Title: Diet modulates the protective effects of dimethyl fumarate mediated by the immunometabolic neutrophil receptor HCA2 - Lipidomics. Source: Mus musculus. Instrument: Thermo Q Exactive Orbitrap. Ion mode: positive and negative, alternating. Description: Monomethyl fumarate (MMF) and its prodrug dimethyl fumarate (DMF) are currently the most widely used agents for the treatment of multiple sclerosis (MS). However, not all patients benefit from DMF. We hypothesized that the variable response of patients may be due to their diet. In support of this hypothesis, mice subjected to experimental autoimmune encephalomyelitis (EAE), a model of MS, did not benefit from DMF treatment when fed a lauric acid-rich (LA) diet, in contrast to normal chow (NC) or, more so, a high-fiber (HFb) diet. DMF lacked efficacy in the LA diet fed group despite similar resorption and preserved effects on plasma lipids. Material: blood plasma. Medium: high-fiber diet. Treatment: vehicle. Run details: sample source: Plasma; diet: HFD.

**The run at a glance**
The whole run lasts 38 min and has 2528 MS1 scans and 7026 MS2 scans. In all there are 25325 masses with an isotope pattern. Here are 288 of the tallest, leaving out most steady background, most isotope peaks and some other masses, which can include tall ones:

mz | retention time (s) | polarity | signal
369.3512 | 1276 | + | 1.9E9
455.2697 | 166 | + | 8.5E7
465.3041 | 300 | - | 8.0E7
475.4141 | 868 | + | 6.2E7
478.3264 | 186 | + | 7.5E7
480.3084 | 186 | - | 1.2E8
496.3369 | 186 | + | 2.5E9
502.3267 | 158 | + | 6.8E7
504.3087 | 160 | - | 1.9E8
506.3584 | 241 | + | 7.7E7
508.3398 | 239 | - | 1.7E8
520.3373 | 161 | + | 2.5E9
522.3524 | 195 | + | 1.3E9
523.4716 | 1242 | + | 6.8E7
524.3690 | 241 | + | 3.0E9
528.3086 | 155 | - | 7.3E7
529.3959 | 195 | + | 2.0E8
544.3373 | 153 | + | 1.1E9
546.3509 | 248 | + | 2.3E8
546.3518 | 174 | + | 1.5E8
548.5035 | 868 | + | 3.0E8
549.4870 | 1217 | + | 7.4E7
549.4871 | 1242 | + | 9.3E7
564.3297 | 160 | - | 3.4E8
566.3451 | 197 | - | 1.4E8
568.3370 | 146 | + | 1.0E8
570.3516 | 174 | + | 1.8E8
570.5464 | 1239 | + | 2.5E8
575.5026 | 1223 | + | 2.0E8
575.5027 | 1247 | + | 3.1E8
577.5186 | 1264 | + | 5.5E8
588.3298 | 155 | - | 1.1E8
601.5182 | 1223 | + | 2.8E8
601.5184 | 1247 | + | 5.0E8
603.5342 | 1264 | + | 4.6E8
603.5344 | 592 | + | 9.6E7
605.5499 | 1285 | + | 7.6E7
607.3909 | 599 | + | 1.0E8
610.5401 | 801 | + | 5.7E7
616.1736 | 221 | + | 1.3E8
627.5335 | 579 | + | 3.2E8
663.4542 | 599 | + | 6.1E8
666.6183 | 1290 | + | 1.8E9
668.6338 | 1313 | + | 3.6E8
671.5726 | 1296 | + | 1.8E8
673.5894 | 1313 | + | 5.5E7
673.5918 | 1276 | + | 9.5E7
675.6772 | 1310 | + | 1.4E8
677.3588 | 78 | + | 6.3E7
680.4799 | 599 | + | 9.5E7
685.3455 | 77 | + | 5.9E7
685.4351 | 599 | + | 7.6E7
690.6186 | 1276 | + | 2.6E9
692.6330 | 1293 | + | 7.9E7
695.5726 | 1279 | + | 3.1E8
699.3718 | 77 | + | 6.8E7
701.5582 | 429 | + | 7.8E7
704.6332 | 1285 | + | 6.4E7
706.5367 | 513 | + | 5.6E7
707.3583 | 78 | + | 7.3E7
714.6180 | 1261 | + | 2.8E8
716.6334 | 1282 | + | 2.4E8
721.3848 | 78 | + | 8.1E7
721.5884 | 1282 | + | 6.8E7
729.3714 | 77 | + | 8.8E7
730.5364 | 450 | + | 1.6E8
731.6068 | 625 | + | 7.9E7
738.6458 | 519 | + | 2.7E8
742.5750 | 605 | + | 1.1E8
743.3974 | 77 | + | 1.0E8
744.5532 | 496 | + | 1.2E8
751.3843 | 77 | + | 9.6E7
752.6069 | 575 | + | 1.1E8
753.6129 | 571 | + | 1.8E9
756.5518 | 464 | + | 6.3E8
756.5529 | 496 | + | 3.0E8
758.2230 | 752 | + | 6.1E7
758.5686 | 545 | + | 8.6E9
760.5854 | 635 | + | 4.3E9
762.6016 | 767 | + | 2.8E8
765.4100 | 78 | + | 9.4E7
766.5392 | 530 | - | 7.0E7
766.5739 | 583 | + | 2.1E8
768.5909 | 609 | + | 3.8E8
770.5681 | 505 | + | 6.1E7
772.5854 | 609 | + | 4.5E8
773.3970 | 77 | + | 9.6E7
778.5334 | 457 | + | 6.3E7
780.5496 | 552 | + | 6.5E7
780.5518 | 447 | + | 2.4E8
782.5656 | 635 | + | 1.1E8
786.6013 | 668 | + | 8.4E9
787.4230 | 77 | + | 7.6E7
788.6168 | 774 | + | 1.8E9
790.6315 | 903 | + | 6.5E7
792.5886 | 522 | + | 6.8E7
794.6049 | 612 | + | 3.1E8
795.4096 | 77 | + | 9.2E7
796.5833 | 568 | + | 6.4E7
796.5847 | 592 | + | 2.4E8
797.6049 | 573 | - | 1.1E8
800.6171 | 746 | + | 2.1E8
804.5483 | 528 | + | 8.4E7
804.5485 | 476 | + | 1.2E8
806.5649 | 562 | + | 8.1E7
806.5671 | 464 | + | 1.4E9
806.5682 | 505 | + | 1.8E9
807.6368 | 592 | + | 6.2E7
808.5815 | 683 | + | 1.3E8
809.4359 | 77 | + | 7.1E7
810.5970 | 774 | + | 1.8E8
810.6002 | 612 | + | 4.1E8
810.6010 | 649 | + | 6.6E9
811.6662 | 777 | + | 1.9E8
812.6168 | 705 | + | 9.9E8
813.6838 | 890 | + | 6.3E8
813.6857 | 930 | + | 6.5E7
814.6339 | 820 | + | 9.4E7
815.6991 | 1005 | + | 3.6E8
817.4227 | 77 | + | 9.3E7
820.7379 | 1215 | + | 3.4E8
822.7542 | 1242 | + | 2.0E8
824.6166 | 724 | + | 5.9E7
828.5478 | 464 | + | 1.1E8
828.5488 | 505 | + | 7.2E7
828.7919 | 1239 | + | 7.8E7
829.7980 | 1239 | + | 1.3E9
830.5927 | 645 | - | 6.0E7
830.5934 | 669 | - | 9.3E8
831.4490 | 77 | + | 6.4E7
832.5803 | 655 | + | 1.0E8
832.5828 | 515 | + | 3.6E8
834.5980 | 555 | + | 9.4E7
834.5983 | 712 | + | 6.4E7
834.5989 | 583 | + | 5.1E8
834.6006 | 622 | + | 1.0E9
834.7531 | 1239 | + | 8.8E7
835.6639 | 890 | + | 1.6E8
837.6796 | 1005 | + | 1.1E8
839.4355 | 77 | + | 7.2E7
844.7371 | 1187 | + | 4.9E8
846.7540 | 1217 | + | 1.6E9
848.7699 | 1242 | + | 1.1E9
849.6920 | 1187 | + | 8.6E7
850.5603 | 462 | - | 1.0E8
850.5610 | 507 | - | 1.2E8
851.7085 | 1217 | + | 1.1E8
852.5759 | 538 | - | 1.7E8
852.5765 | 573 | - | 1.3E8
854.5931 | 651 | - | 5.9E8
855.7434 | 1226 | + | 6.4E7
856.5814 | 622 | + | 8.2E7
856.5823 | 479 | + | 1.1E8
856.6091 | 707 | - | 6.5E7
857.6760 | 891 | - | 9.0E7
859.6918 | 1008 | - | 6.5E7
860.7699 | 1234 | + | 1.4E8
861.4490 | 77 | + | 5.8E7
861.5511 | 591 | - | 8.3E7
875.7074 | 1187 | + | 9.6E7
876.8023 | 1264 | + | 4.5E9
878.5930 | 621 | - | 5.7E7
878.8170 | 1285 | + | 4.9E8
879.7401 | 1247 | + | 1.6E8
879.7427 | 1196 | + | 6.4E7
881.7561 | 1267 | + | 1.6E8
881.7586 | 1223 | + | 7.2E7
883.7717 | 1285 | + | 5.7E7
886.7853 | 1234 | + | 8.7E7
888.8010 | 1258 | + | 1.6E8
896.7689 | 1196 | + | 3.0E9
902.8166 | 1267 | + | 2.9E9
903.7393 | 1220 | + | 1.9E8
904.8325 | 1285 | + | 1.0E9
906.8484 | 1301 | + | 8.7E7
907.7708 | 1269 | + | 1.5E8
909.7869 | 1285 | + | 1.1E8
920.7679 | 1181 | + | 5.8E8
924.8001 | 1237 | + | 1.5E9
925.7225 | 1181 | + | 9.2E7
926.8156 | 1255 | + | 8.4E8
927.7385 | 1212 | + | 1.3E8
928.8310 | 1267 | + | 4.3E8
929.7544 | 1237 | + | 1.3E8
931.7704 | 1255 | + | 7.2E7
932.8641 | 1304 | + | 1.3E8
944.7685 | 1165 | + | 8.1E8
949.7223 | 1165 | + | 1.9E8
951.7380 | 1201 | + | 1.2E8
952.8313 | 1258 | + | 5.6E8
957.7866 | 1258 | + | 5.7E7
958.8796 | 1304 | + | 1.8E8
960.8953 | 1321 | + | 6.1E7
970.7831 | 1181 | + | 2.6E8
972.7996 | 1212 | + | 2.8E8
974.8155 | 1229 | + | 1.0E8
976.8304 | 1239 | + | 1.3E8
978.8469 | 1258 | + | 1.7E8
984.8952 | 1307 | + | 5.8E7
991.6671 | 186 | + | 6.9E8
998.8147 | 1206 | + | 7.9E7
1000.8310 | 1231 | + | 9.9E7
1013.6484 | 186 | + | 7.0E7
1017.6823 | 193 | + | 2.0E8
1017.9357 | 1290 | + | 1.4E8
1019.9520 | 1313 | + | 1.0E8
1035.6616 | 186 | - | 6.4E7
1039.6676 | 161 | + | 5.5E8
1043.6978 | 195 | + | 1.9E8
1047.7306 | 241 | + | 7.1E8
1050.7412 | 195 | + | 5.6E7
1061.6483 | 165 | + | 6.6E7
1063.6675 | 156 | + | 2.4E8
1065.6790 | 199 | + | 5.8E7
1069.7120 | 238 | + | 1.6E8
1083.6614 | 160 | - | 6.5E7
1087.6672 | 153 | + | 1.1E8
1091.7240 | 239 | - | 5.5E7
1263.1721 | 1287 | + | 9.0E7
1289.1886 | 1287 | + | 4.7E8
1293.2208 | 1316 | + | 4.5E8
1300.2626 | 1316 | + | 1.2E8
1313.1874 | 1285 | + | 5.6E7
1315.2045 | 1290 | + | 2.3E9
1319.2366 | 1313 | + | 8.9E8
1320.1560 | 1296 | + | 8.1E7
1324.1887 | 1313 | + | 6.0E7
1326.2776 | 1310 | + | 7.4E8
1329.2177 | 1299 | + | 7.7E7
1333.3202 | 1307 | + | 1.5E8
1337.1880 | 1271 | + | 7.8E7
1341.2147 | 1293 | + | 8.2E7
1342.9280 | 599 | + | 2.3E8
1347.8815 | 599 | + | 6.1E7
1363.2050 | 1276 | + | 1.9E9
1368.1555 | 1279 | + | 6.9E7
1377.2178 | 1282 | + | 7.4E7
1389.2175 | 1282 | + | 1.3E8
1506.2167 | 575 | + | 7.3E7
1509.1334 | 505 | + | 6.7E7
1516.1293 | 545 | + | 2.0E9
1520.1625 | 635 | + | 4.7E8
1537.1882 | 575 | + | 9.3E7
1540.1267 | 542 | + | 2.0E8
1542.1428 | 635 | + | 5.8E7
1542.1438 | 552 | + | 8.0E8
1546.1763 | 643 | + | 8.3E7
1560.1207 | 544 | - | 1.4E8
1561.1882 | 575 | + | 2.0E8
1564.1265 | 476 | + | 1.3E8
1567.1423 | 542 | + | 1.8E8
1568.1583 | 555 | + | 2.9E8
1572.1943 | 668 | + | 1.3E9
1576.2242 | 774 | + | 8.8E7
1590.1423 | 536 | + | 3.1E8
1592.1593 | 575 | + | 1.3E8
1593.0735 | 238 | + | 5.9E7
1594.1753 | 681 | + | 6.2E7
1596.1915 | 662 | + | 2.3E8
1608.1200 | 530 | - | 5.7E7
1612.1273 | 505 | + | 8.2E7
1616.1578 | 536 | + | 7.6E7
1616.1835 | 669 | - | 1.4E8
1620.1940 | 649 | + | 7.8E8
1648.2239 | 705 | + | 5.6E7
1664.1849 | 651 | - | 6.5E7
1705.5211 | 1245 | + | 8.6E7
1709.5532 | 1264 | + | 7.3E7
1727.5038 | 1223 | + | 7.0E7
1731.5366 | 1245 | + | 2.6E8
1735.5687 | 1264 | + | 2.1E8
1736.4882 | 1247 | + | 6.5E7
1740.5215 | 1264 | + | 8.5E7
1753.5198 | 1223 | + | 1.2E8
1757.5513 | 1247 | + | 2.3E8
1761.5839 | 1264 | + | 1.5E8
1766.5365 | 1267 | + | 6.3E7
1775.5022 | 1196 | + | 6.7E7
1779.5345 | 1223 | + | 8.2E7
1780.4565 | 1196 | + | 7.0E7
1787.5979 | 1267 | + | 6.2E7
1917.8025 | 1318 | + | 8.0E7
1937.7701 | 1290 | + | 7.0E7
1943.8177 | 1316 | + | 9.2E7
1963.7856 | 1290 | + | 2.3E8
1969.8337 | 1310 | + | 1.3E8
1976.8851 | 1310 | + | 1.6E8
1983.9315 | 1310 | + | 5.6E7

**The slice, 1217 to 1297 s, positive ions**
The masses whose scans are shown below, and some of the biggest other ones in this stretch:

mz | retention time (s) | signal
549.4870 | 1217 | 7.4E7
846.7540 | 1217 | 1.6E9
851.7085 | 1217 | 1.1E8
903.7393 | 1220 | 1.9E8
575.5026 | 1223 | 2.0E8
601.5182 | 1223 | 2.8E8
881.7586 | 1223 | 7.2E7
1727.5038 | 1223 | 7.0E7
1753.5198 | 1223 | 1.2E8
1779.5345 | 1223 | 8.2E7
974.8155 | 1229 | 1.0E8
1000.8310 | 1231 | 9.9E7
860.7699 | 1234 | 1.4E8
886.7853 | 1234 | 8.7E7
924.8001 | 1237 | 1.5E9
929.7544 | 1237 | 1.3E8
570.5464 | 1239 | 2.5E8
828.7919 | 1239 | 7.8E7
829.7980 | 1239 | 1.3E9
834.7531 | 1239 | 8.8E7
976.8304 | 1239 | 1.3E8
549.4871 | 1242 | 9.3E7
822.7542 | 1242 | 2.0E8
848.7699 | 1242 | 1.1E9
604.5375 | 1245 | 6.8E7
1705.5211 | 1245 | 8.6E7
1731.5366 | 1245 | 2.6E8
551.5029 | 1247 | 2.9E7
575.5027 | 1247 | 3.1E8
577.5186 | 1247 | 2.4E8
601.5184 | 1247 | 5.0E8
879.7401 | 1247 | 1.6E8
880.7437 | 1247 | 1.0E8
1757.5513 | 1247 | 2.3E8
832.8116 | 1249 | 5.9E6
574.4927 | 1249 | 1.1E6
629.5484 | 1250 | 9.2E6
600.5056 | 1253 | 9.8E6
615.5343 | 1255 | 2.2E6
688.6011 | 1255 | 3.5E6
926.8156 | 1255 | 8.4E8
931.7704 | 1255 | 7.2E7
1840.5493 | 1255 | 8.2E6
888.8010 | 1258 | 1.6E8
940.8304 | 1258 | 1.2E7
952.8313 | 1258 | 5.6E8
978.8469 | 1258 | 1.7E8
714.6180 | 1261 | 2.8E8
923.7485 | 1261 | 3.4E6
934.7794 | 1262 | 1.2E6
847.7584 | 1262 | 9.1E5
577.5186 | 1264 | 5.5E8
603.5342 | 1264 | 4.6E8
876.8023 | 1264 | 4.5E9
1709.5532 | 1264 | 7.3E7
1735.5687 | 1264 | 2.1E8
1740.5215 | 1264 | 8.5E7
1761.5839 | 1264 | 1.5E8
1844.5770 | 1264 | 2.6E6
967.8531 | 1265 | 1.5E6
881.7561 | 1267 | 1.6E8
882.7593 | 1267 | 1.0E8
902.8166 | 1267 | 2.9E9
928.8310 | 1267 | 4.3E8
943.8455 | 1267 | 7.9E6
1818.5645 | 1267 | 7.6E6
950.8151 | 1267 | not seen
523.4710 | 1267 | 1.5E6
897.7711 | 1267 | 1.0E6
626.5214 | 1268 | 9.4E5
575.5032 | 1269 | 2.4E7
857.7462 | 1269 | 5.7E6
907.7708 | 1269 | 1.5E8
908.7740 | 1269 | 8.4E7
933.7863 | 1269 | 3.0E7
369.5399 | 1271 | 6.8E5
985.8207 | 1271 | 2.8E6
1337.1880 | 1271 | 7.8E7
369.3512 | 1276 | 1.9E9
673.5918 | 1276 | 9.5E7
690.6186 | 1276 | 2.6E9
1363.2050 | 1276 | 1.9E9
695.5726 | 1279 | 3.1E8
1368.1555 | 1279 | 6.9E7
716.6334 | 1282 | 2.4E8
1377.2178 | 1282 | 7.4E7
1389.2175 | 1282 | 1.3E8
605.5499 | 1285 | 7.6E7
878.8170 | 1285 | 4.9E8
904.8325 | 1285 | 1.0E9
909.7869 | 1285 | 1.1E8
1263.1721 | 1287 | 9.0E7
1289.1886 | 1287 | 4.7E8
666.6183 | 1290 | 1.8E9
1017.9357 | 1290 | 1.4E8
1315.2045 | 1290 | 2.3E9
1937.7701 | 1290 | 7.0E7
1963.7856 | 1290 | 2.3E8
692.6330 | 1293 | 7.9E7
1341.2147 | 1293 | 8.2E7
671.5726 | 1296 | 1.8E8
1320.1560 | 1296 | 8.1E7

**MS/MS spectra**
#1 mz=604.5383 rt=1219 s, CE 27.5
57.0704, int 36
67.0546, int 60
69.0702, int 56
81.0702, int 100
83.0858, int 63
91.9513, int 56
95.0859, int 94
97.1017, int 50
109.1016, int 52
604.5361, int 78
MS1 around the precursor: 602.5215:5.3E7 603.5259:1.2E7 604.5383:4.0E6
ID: Ion formula probably C39H71O4+.

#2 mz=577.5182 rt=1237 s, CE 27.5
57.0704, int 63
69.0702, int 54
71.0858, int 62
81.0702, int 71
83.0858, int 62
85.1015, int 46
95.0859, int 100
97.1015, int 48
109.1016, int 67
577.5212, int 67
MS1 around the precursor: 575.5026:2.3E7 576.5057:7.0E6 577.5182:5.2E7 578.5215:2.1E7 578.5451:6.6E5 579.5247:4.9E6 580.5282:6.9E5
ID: Ion formula C37H69O4+; adduct and structure open. Confidence 1.00. Class: Glycerolipids.
Peaks: 57.0704: C4H9+; 69.0702: C5H9+; 71.0858: C5H11+; 81.0702: C6H9+; 83.0858: C6H11+; 85.1015: C6H13+; 95.0859: C7H11+; 97.1015: C7H13+; 109.1016: C8H13+; 577.5212: precursor

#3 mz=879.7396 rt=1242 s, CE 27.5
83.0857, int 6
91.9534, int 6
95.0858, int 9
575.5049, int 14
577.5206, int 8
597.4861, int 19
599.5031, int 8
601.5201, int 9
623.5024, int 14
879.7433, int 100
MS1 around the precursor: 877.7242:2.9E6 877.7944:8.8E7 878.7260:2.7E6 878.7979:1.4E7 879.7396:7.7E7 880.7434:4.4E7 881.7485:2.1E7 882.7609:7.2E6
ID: C55H100NaO6+; most likely C55H100O6 as [M+Na]+. No structure assigned. Confidence 0.96. Class: Glycerolipids.
Peaks: 83.0857: C6H11+; 95.0858: C7H11+; 623.5024: C39H68NaO4+; 879.7433: precursor

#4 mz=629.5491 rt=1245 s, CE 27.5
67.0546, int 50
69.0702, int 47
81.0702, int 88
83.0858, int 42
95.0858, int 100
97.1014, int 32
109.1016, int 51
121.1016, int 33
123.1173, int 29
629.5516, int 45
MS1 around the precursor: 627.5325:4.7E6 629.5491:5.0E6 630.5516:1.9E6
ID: Ion formula probably C41H73O4+.
Peaks: 67.0546: C5H7+; 69.0702: C5H9+; 81.0702: C6H9+; 83.0858: C6H11+; 95.0858: C7H11+; 97.1014: C7H13+; 109.1016: C8H13+; 121.1016: C9H13+; 123.1173: C9H15+; 629.5516: precursor

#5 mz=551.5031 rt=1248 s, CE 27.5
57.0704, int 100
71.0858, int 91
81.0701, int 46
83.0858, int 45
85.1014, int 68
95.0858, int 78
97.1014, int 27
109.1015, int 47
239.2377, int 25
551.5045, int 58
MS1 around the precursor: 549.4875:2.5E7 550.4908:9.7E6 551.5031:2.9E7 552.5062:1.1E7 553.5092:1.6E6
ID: Ion formula C35H67O4+; adduct and structure open. Confidence 1.00. Class: Glycerolipids.
Peaks: 57.0704: C4H9+; 71.0858: C5H11+; 81.0701: C6H9+; 83.0858: C6H11+; 85.1014: C6H13+; 95.0858: C7H11+; 97.1014: C7H13+; 109.1015: C8H13+; 239.2377: C16H31O+; 551.5045: precursor

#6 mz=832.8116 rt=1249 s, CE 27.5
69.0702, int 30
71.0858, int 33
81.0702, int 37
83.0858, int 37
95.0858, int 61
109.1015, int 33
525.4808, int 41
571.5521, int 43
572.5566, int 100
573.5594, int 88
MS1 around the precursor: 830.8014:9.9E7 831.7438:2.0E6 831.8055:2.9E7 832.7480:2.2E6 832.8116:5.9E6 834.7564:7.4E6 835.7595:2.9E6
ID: Small ions: 109.1015 C8H13+, 95.0858 C7H11+, 83.0858 C6H11+, 81.0702 C6H9+, 71.0858 C5H11+, 69.0702 C5H9+.

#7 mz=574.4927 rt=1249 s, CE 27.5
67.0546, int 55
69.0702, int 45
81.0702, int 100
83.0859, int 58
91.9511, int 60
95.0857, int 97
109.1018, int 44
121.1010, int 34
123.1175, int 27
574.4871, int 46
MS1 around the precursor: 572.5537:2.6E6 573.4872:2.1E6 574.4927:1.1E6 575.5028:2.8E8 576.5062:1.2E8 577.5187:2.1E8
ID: Small ions: 123.1175 C9H15+, 109.1018 C8H13+, 95.0857 C7H11+, 83.0859 C6H11+, 81.0702 C6H9+, 69.0702 C5H9+, 67.0546 C5H7+.

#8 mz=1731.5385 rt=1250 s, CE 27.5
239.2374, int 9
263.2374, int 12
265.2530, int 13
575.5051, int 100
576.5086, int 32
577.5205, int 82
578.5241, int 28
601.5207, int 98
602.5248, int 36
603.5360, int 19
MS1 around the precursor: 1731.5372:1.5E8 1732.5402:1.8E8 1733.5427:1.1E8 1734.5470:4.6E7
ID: Ion formula C110H204NO12+; adduct and structure open. This ion alone may not settle the call. Much of the strong signal is not assigned to this ion.

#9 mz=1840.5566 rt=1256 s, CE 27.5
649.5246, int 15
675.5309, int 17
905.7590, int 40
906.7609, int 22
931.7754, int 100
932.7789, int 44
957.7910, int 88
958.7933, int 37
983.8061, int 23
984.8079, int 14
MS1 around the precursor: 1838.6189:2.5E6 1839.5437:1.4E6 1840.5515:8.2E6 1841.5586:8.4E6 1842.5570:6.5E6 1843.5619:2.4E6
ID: Ion formula C118H208NaO12+; adduct and structure open. This ion alone may not settle the call. Much of the strong signal is not assigned to this ion.

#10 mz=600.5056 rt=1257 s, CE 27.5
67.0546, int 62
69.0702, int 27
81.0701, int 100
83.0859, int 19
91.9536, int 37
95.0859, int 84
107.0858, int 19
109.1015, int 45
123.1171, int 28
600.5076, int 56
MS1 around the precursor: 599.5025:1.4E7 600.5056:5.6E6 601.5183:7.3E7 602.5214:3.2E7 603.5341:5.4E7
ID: Ion formula probably C39H67O4+. The selected precursor is its M+1 isotope peak. Confidence 0.62.

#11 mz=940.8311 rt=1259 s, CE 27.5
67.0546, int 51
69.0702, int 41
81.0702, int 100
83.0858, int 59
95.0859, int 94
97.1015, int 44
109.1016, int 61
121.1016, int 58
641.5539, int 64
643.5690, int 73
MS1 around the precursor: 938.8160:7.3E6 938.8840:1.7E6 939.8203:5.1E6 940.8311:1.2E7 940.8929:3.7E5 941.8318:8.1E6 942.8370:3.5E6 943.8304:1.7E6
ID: Ion formula probably C60H108NO6+.

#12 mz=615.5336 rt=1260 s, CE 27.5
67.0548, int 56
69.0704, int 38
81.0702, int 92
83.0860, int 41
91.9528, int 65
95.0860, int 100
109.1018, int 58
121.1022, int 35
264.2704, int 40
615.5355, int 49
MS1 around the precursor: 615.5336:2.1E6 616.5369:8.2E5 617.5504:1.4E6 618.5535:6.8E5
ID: Ion formula probably C40H71O4+.
Peaks: 67.0548: C5H7+; 69.0704: C5H9+; 81.0702: C6H9+; 83.0860: C6H11+; 95.0860: C7H11+; 109.1018: C8H13+; 121.1022: C9H13+; 615.5355: precursor

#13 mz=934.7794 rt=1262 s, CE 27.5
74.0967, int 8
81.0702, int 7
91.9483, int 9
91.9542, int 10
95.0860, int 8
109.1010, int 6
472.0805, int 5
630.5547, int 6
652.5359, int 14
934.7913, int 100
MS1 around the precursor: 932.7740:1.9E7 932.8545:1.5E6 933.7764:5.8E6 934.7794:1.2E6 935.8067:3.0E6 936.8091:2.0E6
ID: Ion formula probably C58H105NNaO6+. This ion alone may not settle the call. Confidence 0.90.
Peaks: 74.0967: C4H12N+; 81.0702: C6H9+; 95.0860: C7H11+; 109.1010: C8H13+; 652.5359: C42H70NO4+; 934.7913: precursor

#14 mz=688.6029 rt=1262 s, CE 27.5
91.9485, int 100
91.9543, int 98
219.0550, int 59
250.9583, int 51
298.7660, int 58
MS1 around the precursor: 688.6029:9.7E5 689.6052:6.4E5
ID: Reads as inorganic or metal-containing ion. Confidence 0.65.

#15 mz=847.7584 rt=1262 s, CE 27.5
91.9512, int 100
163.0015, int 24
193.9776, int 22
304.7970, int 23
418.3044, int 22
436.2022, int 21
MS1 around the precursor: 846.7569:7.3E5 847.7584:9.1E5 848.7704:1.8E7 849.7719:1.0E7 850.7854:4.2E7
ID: Ion formula probably C53H100NO6+. The selected precursor is its M+1 isotope peak.

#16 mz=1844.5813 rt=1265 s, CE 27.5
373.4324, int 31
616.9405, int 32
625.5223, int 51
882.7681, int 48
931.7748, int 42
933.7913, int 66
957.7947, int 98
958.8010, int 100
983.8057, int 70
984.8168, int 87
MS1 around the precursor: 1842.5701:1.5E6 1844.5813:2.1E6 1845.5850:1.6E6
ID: Ion formula C118H212NaO12+; adduct and structure open. This ion alone may not settle the call. Much of the strong signal is not assigned to this ion.

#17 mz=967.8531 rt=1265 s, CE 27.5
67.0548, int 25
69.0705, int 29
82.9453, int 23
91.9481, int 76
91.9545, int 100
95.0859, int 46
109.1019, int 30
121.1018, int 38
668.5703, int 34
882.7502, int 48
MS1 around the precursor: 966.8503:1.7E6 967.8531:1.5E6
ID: Ion formula probably C62H112NO6+. The selected precursor is its M+1 isotope peak. Confidence 0.66.

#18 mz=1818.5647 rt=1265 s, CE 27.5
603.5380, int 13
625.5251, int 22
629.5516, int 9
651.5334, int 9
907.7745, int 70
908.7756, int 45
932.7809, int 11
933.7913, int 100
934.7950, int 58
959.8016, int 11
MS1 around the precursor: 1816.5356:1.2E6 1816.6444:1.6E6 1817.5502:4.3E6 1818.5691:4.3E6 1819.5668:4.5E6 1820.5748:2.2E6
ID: Ion formula probably C118H209O12+. This ion alone may not settle the call. Much of the strong signal is not assigned to this ion.

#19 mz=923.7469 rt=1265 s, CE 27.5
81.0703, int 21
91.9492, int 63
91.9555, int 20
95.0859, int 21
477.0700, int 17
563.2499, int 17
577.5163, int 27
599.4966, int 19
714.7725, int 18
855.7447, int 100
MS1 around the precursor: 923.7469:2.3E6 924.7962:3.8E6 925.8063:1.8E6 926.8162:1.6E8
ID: Small ions: 95.0859 C7H11+, 81.0703 C6H9+.

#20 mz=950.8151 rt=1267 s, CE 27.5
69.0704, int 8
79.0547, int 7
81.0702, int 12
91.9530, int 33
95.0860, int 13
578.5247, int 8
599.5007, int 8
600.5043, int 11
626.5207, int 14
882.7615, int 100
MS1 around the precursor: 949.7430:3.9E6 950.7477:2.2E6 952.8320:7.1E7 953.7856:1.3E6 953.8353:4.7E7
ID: Ion formula probably C61H108NO6+. Confidence 0.70.
Peaks: 69.0704: C5H9+; 79.0547: C6H7+; 81.0702: C6H9+; 95.0860: C7H11+; 599.5007: C39H67O4+; 600.5043: C38H66NO4+; 626.5207: C40H68NO4+; 882.7615: C56H100NO6+ (C5H8 lost)

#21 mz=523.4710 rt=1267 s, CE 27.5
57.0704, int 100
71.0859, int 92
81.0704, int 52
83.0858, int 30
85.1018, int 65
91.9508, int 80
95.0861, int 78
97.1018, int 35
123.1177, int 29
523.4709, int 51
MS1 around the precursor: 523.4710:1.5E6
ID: Ion formula probably C33H63O4+.
Peaks: 57.0704: C4H9+; 71.0859: C5H11+; 81.0704: C6H9+; 83.0858: C6H11+; 85.1018: C6H13+; 95.0861: C7H11+; 97.1018: C7H13+; 123.1177: C9H15+; 523.4709: precursor

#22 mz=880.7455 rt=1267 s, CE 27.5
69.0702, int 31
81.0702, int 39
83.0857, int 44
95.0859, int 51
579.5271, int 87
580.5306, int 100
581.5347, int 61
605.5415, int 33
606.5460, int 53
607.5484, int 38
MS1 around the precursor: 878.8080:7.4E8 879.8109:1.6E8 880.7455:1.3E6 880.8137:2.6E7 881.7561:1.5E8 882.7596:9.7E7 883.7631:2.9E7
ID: Ion formula probably C55H100NaO6+. Confidence 0.86. Class: Glycerolipids. The selected precursor is its M+1 isotope peak. The spectrum may be mixed.

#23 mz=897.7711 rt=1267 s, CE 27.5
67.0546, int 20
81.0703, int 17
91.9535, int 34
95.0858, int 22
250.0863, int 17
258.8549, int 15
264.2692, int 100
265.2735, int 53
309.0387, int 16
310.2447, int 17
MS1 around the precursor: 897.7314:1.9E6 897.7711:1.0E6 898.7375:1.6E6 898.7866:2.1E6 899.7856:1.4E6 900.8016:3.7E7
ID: Ion formula probably C57H102NO6+. Confidence 0.77. Class: Glycerolipids. The selected precursor is its M+1 isotope peak. The spectrum may be mixed.

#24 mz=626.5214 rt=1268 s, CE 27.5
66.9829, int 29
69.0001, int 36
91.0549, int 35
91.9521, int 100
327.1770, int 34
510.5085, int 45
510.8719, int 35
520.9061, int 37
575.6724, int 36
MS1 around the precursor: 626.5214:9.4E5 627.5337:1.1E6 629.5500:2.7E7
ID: Reads as inorganic or metal-containing ion. Confidence 0.65.

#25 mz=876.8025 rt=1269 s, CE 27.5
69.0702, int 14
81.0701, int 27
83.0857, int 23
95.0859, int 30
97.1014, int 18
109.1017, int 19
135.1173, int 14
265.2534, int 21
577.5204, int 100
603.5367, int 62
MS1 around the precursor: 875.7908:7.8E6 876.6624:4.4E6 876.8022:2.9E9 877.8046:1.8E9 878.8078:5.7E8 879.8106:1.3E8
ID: Level 3: TG 52:2 | C55H102O6 | [M+NH4]+. Sum composition; the individual chains are not resolved.
Peaks: 69.0702: C5H9+; 81.0701: C6H9+; 83.0857: C6H11+; 95.0859: C7H11+; 97.1014: C7H13+; 109.1017: C8H13+; 135.1173: C10H15+; 265.2534: C18H33O+; 577.5204: C37H69O4+; 603.5367: C39H71O4+

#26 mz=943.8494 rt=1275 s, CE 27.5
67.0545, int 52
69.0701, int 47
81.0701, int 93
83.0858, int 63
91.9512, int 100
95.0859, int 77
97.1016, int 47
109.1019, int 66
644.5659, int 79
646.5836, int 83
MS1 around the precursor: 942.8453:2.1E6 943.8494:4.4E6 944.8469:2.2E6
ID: Ion formula probably C59H111N2O6+. This ion alone may not settle the call. Confidence 0.88.
Peaks: 67.0545: C5H7+; 69.0701: C5H9+; 81.0701: C6H9+; 83.0858: C6H11+; 95.0859: C7H11+; 97.1016: C7H13+; 109.1019: C8H13+; 644.5659: C41H74NO4+; 646.5836: C41H76NO4+

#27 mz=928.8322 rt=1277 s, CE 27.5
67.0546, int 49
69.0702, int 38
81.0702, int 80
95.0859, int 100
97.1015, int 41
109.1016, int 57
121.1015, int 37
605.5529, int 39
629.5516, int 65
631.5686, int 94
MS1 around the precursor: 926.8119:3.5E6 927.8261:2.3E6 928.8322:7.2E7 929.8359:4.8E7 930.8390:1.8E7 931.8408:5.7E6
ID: [M+NH4]+ of TG 56:4, C59H106O6 (rule-based lipid annotation).
Peaks: 67.0546: C5H7+; 69.0702: C5H9+; 81.0702: C6H9+; 95.0859: C7H11+; 97.1015: C7H13+; 109.1016: C8H13+; 121.1015: C9H13+; 605.5529: C39H73O4+; 629.5516: C41H73O4+; 631.5686: C41H75O4+

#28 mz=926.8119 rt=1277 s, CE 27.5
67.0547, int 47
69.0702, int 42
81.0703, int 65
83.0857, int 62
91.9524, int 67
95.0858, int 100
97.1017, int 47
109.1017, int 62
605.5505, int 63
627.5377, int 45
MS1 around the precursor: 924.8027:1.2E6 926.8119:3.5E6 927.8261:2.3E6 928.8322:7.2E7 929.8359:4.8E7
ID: Ion formula probably C59H108NO6+.
Peaks: 67.0547: C5H7+; 69.0702: C5H9+; 81.0703: C6H9+; 83.0857: C6H11+; 95.0858: C7H11+; 97.1017: C7H13+; 109.1017: C8H13+; 605.5505: C39H73O4+; 627.5377: C41H71O4+

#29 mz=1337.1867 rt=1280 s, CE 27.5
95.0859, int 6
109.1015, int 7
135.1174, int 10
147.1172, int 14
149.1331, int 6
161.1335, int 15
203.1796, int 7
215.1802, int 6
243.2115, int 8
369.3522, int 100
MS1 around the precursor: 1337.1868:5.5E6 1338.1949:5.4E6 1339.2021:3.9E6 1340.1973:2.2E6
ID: Small ions: 161.1335 C12H17+, 149.1331 C11H17+, 147.1172 C11H15+, 135.1174 C10H15+, 109.1015 C8H13+, 95.0859 C7H11+.

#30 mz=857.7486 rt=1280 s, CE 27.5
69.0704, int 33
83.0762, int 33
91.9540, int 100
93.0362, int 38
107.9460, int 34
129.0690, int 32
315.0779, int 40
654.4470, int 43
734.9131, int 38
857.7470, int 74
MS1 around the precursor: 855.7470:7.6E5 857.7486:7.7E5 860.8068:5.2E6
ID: Ion formula probably C55H99O6+. The selected precursor is its M+2 isotope peak.

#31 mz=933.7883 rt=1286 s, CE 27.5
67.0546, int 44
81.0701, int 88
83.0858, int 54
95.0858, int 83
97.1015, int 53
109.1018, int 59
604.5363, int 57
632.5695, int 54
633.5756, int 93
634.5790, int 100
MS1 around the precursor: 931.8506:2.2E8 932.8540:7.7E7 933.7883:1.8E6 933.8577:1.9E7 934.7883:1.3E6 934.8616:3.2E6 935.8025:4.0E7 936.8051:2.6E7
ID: Appears at about the same time as scan 27, and the two masses fit one molecule, C59H106O6, as [M+NH4]+ there and [M+Na]+ here. That would make the ion C59H106NaO6+.
Peaks: 67.0546: C5H7+; 81.0701: C6H9+; 83.0858: C6H11+; 95.0858: C7H11+; 97.1015: C7H13+; 109.1018: C8H13+

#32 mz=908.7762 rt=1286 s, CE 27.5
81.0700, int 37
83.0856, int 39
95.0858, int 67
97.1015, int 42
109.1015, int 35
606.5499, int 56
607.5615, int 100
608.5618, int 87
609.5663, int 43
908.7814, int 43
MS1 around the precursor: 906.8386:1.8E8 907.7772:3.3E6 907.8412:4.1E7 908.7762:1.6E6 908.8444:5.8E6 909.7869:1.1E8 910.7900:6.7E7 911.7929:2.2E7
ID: Ion formula probably C57H104NaO6+. The selected precursor is its M+1 isotope peak. Confidence 0.72. The spectrum may be mixed.

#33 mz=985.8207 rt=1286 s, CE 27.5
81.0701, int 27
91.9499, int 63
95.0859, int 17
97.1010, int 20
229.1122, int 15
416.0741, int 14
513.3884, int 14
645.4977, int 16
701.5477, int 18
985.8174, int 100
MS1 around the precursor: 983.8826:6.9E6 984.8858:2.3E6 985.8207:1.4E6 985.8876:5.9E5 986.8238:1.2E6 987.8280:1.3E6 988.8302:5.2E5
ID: Ion formula C63H110NaO6+; adduct and structure open. This ion alone may not settle the call.

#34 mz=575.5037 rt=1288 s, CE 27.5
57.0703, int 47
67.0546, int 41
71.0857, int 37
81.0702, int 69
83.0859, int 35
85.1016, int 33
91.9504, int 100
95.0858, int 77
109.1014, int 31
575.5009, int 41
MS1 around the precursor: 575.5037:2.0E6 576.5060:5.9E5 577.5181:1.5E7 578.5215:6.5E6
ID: Ion formula probably C37H67O4+. This spectrum alone may not be enough to confirm it. Confidence 0.67.
Peaks: 57.0703: C4H9+; 67.0546: C5H7+; 71.0857: C5H11+; 81.0702: C6H9+; 83.0859: C6H11+; 85.1016: C6H13+; 95.0858: C7H11+; 109.1014: C8H13+; 575.5009: precursor

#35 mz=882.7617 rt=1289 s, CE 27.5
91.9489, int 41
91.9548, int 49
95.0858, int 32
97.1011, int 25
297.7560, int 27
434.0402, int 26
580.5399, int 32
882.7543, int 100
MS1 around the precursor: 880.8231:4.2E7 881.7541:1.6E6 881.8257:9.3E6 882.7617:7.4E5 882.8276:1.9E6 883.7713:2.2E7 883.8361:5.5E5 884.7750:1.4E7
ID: Ion formula probably C55H102NaO6+. The selected precursor is its M+1 isotope peak. The spectrum may be mixed.

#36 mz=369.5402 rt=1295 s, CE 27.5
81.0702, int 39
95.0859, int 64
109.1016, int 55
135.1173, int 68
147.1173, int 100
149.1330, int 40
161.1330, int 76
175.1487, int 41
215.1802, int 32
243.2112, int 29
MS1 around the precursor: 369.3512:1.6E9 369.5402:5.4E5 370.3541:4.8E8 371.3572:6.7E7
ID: Small ions: 161.1330 C12H17+, 149.1330 C11H17+, 147.1173 C11H15+, 135.1173 C10H15+, 109.1016 C8H13+, 95.0859 C7H11+, 81.0702 C6H9+. The spectrum may be mixed.

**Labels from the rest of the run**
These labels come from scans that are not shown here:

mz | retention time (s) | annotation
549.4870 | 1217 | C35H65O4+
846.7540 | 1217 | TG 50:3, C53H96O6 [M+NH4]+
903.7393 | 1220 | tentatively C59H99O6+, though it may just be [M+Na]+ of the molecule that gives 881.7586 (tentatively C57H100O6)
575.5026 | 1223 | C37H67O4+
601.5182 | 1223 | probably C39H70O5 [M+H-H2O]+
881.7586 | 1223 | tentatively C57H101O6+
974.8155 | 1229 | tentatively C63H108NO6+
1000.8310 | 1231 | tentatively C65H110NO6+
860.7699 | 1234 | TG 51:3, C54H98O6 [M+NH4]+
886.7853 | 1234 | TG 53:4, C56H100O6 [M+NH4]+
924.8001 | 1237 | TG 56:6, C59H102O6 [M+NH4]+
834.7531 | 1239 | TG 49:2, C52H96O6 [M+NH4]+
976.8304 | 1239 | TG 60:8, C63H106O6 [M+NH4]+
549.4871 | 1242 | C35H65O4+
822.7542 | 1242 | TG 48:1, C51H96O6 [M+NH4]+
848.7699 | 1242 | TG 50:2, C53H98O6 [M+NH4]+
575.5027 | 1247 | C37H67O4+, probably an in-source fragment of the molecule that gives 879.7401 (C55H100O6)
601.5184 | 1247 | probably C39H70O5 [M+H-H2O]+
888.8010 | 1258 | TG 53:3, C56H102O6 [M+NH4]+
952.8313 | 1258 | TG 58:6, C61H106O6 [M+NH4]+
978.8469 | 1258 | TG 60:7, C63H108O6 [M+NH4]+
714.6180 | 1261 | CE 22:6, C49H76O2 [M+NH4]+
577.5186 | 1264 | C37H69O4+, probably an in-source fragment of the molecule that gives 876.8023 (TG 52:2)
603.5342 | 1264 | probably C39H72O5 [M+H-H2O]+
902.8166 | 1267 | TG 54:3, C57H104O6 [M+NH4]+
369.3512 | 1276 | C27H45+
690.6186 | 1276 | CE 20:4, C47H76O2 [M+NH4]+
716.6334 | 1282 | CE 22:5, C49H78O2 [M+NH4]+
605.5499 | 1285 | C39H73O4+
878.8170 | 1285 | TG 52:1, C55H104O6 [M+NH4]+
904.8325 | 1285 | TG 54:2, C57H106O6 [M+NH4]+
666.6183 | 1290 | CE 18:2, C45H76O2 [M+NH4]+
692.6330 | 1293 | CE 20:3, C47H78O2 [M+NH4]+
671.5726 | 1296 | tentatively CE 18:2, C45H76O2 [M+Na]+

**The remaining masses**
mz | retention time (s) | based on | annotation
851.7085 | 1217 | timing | probably [M+Na]+ of the molecule that gives 846.7540 (TG 50:3)
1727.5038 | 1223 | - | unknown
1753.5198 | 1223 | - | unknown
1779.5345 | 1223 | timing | probably [2M+NH4]+ of the molecule that gives 881.7586 (tentatively C57H100O6)
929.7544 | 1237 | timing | probably [M+Na]+ of the molecule that gives 924.8001 (TG 56:6)
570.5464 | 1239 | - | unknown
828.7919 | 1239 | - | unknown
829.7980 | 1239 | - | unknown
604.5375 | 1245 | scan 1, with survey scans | probably an isotope peak of 603.5339
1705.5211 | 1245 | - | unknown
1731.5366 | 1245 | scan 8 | probably C110H204NO12+ (the spectrum may be mixed)
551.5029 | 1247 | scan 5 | C35H67O4+
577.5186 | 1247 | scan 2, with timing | C37H69O4+, probably an in-source fragment of the molecule that gives 879.7401 (C55H100O6)
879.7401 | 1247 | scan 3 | probably C55H100O6 [M+Na]+
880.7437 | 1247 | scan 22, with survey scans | probably an isotope peak of 879.7401
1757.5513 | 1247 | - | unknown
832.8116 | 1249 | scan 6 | unknown
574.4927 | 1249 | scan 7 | unknown
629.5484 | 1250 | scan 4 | tentatively C41H73O4+
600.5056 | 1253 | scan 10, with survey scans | probably an isotope peak of 599.5024
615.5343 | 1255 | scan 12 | tentatively C40H71O4+
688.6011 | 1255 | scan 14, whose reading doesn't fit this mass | unknown
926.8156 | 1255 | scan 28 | tentatively C59H108NO6+, which with 931.7704 and 1840.5493 fits [M+NH4]+ of C59H104O6
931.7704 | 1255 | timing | probably [M+Na]+ of the molecule that gives 926.8156 (tentatively C59H104O6)
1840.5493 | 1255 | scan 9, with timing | probably [2M+Na]+ of the molecule that gives 926.8156 (tentatively C59H104O6)
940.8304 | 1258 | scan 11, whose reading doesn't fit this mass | unknown
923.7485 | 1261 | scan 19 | unknown
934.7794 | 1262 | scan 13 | tentatively C58H105NNaO6+
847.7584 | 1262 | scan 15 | perhaps an isotope peak of C53H100NO6+
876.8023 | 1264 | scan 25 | TG 52:2, C55H102O6 [M+NH4]+
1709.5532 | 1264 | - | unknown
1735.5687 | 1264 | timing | probably [2M+NH4]+ of the molecule that gives 876.8023 (TG 52:2)
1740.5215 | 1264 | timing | probably [2M+Na]+ of the molecule that gives 876.8023 (TG 52:2)
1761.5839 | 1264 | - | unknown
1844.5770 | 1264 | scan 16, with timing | probably [2M+Na]+ of the molecule that gives 928.8310 (TG 56:4)
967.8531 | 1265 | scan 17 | perhaps an isotope peak of C62H112NO6+
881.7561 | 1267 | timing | probably [M+Na]+ of the molecule that gives 876.8023 (TG 52:2)
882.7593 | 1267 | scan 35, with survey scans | probably an isotope peak of 881.7561
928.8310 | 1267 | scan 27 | TG 56:4, C59H106O6 [M+NH4]+
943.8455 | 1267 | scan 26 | tentatively C59H111N2O6+
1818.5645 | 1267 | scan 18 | tentatively C118H209O12+ (the spectrum may be mixed)
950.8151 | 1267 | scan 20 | tentatively C61H108NO6+ (not in the survey scan, so doubtful)
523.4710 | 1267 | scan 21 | tentatively C33H63O4+
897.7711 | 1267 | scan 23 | perhaps an isotope peak of C57H102NO6+
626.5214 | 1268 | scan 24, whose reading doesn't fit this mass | unknown
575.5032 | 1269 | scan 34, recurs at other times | tentatively C37H67O4+ (perhaps background, or a peak's tail)
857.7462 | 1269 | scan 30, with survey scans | probably an isotope peak of 855.7416
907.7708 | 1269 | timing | probably [M+Na]+ of the molecule that gives 902.8166 (TG 54:3)
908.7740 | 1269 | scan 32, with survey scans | probably an isotope peak of 907.7708
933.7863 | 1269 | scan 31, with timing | probably [M+Na]+ of the molecule that gives 928.8310 (TG 56:4)
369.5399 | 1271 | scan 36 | unknown
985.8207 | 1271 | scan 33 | probably C63H110NaO6+
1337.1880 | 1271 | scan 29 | unknown
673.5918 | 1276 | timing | probably [M+H]+ of the molecule that gives 690.6186 (CE 20:4)
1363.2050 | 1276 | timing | probably [2M+NH4]+ of the molecule that gives 690.6186 (CE 20:4)
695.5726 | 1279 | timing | probably [M+Na]+ of the molecule that gives 690.6186 (CE 20:4)
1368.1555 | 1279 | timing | probably [2M+Na]+ of the molecule that gives 690.6186 (CE 20:4)
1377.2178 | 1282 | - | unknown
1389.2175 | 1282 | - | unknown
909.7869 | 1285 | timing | probably [M+Na]+ of the molecule that gives 904.8325 (TG 54:2)
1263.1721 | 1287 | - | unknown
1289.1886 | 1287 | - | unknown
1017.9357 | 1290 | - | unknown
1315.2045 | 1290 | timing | probably [2M+NH4]+ of the molecule that gives 666.6183 (CE 18:2)
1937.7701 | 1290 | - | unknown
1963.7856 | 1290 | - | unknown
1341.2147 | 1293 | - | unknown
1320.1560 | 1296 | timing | probably [2M+Na]+ of the molecule that gives 671.5726 (tentatively CE 18:2)

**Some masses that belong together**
- At 1217 s, 2 masses probably come from one molecule, TG 50:3 (C53H96O6): 846.7540 [M+NH4]+ and 851.7085 [M+Na]+.
- At 1223 s, 2 masses probably come from one molecule, C57H100O6: 881.7586 [M+H]+ and 1779.5345 [2M+NH4]+.
- At 1237 s, 2 masses probably come from one molecule, TG 56:6 (C59H102O6): 924.8001 [M+NH4]+ and 929.7544 [M+Na]+.
- At 1247 s, 3 masses probably come from one molecule, C55H100O6: 879.7401 [M+Na]+, 575.5027 fragment and 577.5186 fragment.
- At 1255 s, 3 masses probably come from one molecule, C59H104O6: 926.8156 [M+NH4]+, 931.7704 [M+Na]+ and 1840.5493 [2M+Na]+.
- At 1264 s, 5 masses probably come from one molecule, TG 52:2 (C55H102O6): 876.8023 [M+NH4]+, 881.7561 [M+Na]+, 1740.5215 [2M+Na]+, 1735.5687 [2M+NH4]+ and 577.5186 fragment.
- At 1267 s, 3 masses probably come from one molecule, TG 56:4 (C59H106O6): 928.8310 [M+NH4]+, 933.7863 [M+Na]+ and 1844.5770 [2M+Na]+.
- At 1267 s, 2 masses probably come from one molecule, TG 54:3 (C57H104O6): 902.8166 [M+NH4]+ and 907.7708 [M+Na]+.
- At 1276 s, 5 masses probably come from one molecule, CE 20:4 (C47H76O2): 690.6186 [M+NH4]+, 673.5918 [M+H]+, 695.5726 [M+Na]+, 1368.1555 [2M+Na]+ and 1363.2050 [2M+NH4]+.
- At 1285 s, 2 masses probably come from one molecule, TG 54:2 (C57H106O6): 904.8325 [M+NH4]+ and 909.7869 [M+Na]+.
- At 1290 s, 2 masses probably come from one molecule, CE 18:2 (C45H76O2): 666.6183 [M+NH4]+ and 1315.2045 [2M+NH4]+.
- At 1296 s, 2 masses probably come from one molecule, tentatively CE 18:2 (C45H76O2): 671.5726 [M+Na]+ and 1320.1560 [2M+Na]+.